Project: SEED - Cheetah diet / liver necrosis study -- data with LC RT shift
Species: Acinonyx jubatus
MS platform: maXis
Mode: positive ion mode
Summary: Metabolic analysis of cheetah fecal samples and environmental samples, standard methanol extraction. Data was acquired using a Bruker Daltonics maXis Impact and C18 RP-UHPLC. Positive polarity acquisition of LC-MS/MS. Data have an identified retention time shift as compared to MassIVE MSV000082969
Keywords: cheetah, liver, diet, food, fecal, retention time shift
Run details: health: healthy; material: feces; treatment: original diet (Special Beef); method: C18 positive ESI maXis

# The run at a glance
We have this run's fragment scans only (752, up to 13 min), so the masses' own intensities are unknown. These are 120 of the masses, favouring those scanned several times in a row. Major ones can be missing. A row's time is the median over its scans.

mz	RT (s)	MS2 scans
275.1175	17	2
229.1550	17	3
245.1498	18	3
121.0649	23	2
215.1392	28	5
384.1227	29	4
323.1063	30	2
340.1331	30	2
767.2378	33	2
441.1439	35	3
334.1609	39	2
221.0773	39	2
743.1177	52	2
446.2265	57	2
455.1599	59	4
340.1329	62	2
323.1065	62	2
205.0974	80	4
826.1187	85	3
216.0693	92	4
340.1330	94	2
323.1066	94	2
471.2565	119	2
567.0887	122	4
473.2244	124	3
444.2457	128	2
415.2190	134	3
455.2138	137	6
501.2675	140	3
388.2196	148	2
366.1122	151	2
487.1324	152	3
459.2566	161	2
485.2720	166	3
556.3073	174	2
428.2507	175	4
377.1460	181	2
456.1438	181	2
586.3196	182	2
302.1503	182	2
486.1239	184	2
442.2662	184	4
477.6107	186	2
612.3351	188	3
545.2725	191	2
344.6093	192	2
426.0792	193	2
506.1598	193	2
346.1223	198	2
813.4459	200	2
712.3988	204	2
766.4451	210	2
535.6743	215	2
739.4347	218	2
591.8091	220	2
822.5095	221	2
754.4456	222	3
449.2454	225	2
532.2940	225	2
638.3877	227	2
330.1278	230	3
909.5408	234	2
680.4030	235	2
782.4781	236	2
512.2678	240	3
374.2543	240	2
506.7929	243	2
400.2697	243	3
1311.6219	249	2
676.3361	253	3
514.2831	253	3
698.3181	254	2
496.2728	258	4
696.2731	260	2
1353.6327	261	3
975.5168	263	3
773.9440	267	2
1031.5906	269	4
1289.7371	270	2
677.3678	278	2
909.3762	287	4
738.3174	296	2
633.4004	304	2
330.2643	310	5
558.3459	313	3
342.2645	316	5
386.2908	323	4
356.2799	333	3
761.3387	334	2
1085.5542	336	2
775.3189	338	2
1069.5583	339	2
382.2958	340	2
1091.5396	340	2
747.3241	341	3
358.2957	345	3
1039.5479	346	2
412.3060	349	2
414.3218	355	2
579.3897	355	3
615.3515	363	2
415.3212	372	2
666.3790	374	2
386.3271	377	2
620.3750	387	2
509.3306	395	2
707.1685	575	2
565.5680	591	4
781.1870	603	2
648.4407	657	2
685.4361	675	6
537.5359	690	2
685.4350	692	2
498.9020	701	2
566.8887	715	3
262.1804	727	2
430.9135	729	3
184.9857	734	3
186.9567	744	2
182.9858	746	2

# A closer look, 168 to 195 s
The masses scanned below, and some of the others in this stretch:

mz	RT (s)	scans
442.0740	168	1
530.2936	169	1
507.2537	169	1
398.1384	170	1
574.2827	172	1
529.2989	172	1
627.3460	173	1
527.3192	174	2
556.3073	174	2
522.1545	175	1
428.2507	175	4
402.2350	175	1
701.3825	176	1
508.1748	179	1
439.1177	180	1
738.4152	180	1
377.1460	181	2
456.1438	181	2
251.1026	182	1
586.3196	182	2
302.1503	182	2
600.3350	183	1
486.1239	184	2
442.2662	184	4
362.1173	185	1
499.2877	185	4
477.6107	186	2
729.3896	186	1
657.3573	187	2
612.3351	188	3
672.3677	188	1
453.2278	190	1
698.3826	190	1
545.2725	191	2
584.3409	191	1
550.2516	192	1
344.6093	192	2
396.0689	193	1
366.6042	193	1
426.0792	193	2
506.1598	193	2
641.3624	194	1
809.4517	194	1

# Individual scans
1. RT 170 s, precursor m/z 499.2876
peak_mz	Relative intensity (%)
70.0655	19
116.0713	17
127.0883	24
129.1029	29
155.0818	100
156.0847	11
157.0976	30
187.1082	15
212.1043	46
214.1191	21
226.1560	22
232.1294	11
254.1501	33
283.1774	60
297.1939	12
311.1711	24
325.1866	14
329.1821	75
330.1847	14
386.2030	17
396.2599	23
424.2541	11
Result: Tentatively CC(NC(=O)C(NC(=O)CNC(=O)C1CCCN1C(=O)C(N)C(C)C)C(C)C)C(=O)NCC(=O)O or a related isomer (C22H38N6O7, [M+H]+). Likely class: Polypeptides.

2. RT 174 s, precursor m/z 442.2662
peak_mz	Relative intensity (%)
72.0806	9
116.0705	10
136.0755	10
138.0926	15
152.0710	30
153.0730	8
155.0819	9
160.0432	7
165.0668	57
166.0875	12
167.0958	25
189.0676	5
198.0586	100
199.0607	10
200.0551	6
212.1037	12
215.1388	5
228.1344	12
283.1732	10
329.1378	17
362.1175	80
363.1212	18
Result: The ion is C20H36N5O6+. This scan alone may not settle the call.

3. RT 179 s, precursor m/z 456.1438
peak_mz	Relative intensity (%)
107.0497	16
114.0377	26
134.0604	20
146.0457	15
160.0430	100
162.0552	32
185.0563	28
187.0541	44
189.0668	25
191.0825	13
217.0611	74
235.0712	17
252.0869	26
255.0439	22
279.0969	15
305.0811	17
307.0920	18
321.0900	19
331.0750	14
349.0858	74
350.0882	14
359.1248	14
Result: Tentative composition C19H26N3O8S+.

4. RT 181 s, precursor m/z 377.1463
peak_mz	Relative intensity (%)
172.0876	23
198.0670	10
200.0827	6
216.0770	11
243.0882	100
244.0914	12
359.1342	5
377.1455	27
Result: [M+H]+ of Riboflavin (C17H20N4O6); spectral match. OC(C(O)CO)C(O)Cn1c2nc(=O)[nH]c(=O)c-2nc2cc(C)c(C)cc21. (Organoheterocyclic compounds / Pteridines and derivatives)

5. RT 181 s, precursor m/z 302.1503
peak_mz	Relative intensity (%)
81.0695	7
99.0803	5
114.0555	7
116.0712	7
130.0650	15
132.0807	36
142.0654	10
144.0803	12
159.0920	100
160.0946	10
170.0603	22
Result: Level 3: C16H19N3O3 | [M+H]+ | trp-pro or isomer | NC(Cc1c[nH]c2ccccc12)C(=O)N1CCCC1C(=O)O. Class: Carboxylic acids and derivatives.

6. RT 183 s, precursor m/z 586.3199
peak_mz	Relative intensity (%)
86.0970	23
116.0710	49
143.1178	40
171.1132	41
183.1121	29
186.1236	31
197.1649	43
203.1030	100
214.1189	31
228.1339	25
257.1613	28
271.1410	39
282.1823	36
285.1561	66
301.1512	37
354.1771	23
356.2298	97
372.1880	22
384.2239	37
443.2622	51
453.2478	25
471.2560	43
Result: Fragment formulas: 443.2622 C19H35N6O6+, 285.1561 C12H21N4O4+, 203.1030 C8H15N2O4+, 116.0710 C5H10NO2+. C25H44N7O9+; most likely C25H43N7O9 as [M+H]+. No structure assigned.

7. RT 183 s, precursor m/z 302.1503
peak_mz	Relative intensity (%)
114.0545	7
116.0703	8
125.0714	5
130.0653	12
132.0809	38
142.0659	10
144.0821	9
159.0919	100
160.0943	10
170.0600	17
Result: Characteristic ions: 159.0919 tryptophan immonium. Tentative: trp-pro (C16H19N3O3, [M+H]+), C(c1c[nH]c2ccccc12)C(N)C(=O)N1CCCC1C(=O)O, or a close isomer. Belongs to Organic acids and derivatives / Carboxylic acids and derivatives.

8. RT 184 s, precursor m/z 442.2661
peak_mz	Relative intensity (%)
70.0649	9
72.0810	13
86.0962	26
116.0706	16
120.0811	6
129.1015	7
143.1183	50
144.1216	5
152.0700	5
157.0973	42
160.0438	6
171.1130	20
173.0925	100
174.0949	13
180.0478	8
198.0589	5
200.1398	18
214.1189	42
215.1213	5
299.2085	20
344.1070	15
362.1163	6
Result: C20H36N5O6+; most likely C20H35N5O6 as [M+H]+. No structure assigned. Likely class: Polypeptides.

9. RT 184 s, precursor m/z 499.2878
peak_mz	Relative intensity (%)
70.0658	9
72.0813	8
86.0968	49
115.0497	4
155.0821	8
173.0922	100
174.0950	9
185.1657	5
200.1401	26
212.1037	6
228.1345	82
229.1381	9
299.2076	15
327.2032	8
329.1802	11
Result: Fragments: 228.1345 C10H18N3O3+, 173.0922 C7H13N2O3+. C22H39N6O7+; most likely C22H38N6O7 as [M+H]+. No structure assigned. Likely class: Polypeptides.

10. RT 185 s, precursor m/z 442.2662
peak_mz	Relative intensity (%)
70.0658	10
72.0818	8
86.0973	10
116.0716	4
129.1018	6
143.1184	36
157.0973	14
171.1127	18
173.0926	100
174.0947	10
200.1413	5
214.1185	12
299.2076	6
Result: Fragment formulas: 173.0926 C7H13N2O3+, 171.1127 C8H15N2O2+, 143.1184 C7H15N2O+. C20H36N5O6+; most likely C20H35N5O6 as [M+H]+. No structure assigned. Likely class: Polypeptides.

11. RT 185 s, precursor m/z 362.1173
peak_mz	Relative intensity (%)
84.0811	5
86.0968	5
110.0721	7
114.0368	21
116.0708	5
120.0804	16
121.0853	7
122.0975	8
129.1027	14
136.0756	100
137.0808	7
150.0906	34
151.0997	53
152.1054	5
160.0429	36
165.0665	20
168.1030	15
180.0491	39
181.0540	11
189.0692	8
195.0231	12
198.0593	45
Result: C17H20N3O4S+; most likely C17H19N3O4S as [M+H]+. No structure assigned. Likely class: Benzimidazoles.
Possible structures for C17H19N3O4S [M+H]+ (probability): COc1ccc2[nH]c(S(=O)Cc3ncc(C)c(OC)c3C)nc2c1O: 0.18; COc1ccc2c(c1)N=C(S(=O)Cc1ncc(C)c(OC)c1C)[NH+]2[O-]: 0.09; other: 0.73

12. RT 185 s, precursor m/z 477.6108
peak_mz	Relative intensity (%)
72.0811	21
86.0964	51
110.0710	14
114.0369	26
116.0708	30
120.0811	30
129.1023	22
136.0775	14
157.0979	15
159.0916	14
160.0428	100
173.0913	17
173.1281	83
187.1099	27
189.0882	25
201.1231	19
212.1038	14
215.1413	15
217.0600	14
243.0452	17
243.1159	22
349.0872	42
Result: Small ions: 129.1023 C6H13N2O+, 120.0811 C8H10N+, 116.0708 C5H10NO2+, 86.0964 C5H12N+, 72.0811 C4H10N+. Often a marker: 120.0811 (phenylalanine immonium), 86.0964 (leucine or isoleucine immonium); isomers are possible.

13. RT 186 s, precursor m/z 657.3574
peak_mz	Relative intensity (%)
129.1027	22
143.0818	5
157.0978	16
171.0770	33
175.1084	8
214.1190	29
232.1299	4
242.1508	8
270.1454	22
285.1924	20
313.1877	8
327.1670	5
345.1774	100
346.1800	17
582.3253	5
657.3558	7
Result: Assigned product ions: 345.1774 C14H25N4O6+, 214.1190 C9H16N3O3+, 171.0770 C7H11N2O3+, 129.1027 C6H13N2O+. Tentative composition C28H49N8O10+.

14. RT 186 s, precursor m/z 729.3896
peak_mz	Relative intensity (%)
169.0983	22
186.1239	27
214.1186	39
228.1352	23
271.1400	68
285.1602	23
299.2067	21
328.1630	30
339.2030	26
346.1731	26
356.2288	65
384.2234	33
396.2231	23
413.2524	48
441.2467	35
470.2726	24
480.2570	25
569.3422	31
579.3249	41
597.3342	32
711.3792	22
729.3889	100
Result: Formula only (level 4): C36H50F2N8O6, [M+H]+.

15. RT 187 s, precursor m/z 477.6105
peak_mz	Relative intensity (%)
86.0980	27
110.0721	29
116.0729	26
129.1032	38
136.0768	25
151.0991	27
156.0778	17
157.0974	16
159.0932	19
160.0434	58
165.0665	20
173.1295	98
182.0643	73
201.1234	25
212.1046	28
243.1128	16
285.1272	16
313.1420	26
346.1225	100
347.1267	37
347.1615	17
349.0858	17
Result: Small ions: 157.0974 C7H13N2O2+.

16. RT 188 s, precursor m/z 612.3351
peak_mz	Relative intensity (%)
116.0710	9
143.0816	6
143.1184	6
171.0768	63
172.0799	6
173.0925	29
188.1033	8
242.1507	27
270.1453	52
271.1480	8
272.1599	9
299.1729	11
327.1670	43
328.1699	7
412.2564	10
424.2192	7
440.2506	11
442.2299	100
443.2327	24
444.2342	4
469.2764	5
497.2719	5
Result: Assigned product ions: 442.2299 C19H32N5O7+, 327.1670 C14H23N4O5+, 270.1453 C12H20N3O4+, 242.1507 C11H20N3O3+, 173.0925 C7H13N2O3+, 171.0768 C7H11N2O3+. Tentative composition C27H46N7O9+.

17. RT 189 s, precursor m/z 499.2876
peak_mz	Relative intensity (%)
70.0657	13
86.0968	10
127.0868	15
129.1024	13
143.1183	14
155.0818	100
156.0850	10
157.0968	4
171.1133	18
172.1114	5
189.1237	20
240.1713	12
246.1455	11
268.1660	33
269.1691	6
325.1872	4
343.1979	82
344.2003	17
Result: C22H39N6O7+; most likely C22H38N6O7 as [M+H]+. No structure assigned. Likely class: Polypeptides. This scan alone may not settle the call.

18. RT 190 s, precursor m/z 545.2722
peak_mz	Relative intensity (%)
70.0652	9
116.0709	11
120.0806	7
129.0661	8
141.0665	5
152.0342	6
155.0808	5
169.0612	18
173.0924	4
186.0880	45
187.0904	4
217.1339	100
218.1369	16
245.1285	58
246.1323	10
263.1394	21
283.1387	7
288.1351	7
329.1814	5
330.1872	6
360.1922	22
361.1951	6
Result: C26H37N6O7+; most likely C26H36N6O7 as [M+H]+. No structure assigned. Likely class: Polypeptides.
Possible structures for C26H36N6O7 [M+H]+ (probability): NCC(=O)NC(CCC(N)=O)C(=O)N1CCCC1C(=O)NC(Cc1ccccc1)C(=O)N1CCCC1C(=O)O (in silico): 0.23; other: 0.77

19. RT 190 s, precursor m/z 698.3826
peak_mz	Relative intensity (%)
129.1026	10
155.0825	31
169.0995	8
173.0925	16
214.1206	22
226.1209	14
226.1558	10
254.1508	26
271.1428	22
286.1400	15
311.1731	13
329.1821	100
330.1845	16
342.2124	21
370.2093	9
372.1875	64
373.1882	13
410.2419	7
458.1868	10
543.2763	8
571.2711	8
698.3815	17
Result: Small ions: 173.0925 C7H13N2O3+, 129.1026 C6H13N2O+.

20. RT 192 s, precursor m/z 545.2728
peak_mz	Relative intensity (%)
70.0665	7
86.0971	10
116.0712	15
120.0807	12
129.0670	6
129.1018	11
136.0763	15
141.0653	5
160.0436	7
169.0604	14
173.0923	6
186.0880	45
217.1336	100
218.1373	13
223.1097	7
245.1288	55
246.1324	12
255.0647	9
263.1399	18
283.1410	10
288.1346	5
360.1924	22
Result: C26H37N6O7+; most likely C26H36N6O7 as [M+H]+. No structure assigned. Likely class: Polypeptides.
Possible structures for C26H36N6O7 [M+H]+ (probability): NCC(=O)NC(CCC(N)=O)C(=O)N1CCCC1C(=O)NC(Cc1ccccc1)C(=O)N1CCCC1C(=O)O (in silico): 0.23; other: 0.77

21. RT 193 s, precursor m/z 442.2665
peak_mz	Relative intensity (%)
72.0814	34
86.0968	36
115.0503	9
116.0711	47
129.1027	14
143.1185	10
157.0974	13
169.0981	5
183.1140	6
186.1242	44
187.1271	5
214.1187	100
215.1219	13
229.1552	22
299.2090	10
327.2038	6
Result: C20H36N5O6+; most likely C20H35N5O6 as [M+H]+. No structure assigned. Likely class: Polypeptides.

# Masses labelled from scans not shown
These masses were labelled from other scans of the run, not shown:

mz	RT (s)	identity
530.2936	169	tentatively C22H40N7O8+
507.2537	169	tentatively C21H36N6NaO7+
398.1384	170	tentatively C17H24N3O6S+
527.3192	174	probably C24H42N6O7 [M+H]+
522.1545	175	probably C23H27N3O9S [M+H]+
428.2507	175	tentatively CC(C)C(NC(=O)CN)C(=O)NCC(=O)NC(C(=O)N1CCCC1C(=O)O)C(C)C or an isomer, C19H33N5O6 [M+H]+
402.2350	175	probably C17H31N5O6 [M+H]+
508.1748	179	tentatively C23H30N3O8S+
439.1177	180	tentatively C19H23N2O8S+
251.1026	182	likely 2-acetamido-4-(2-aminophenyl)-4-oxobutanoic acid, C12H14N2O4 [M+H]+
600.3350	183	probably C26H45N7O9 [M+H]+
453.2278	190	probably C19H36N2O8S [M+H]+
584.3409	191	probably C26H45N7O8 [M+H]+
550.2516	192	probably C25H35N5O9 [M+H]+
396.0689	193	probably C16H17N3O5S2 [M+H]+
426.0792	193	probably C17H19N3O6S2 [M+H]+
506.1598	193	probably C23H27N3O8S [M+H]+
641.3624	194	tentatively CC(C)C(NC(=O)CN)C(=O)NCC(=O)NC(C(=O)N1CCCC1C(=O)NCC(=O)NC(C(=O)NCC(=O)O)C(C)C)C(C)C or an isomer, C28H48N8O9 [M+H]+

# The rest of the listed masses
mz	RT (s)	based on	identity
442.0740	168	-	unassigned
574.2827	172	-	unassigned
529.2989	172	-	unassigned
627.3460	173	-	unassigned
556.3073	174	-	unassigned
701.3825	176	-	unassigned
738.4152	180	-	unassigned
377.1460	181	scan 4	putatively Riboflavin, C17H20N4O6 [M+H]+
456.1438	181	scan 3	tentatively C19H26N3O8S+
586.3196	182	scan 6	probably C25H43N7O9 [M+H]+
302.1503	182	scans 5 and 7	tentatively trp-pro or an isomer, C16H19N3O3 [M+H]+
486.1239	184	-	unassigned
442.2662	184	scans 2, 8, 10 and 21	probably C20H35N5O6 [M+H]+
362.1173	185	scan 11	probably C17H19N3O4S [M+H]+
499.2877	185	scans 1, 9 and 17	tentatively CC(NC(=O)C(NC(=O)CNC(=O)C1CCCN1C(=O)C(N)C(C)C)C(C)C)C(=O)NCC(=O)O or an isomer, C22H38N6O7 [M+H]+
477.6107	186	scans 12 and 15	unassigned
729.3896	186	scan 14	probably C36H50F2N8O6 [M+H]+
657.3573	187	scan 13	tentatively C28H49N8O10+
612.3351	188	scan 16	tentatively C27H46N7O9+
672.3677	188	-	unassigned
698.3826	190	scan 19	unassigned
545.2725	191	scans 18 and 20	probably C26H36N6O7 [M+H]+
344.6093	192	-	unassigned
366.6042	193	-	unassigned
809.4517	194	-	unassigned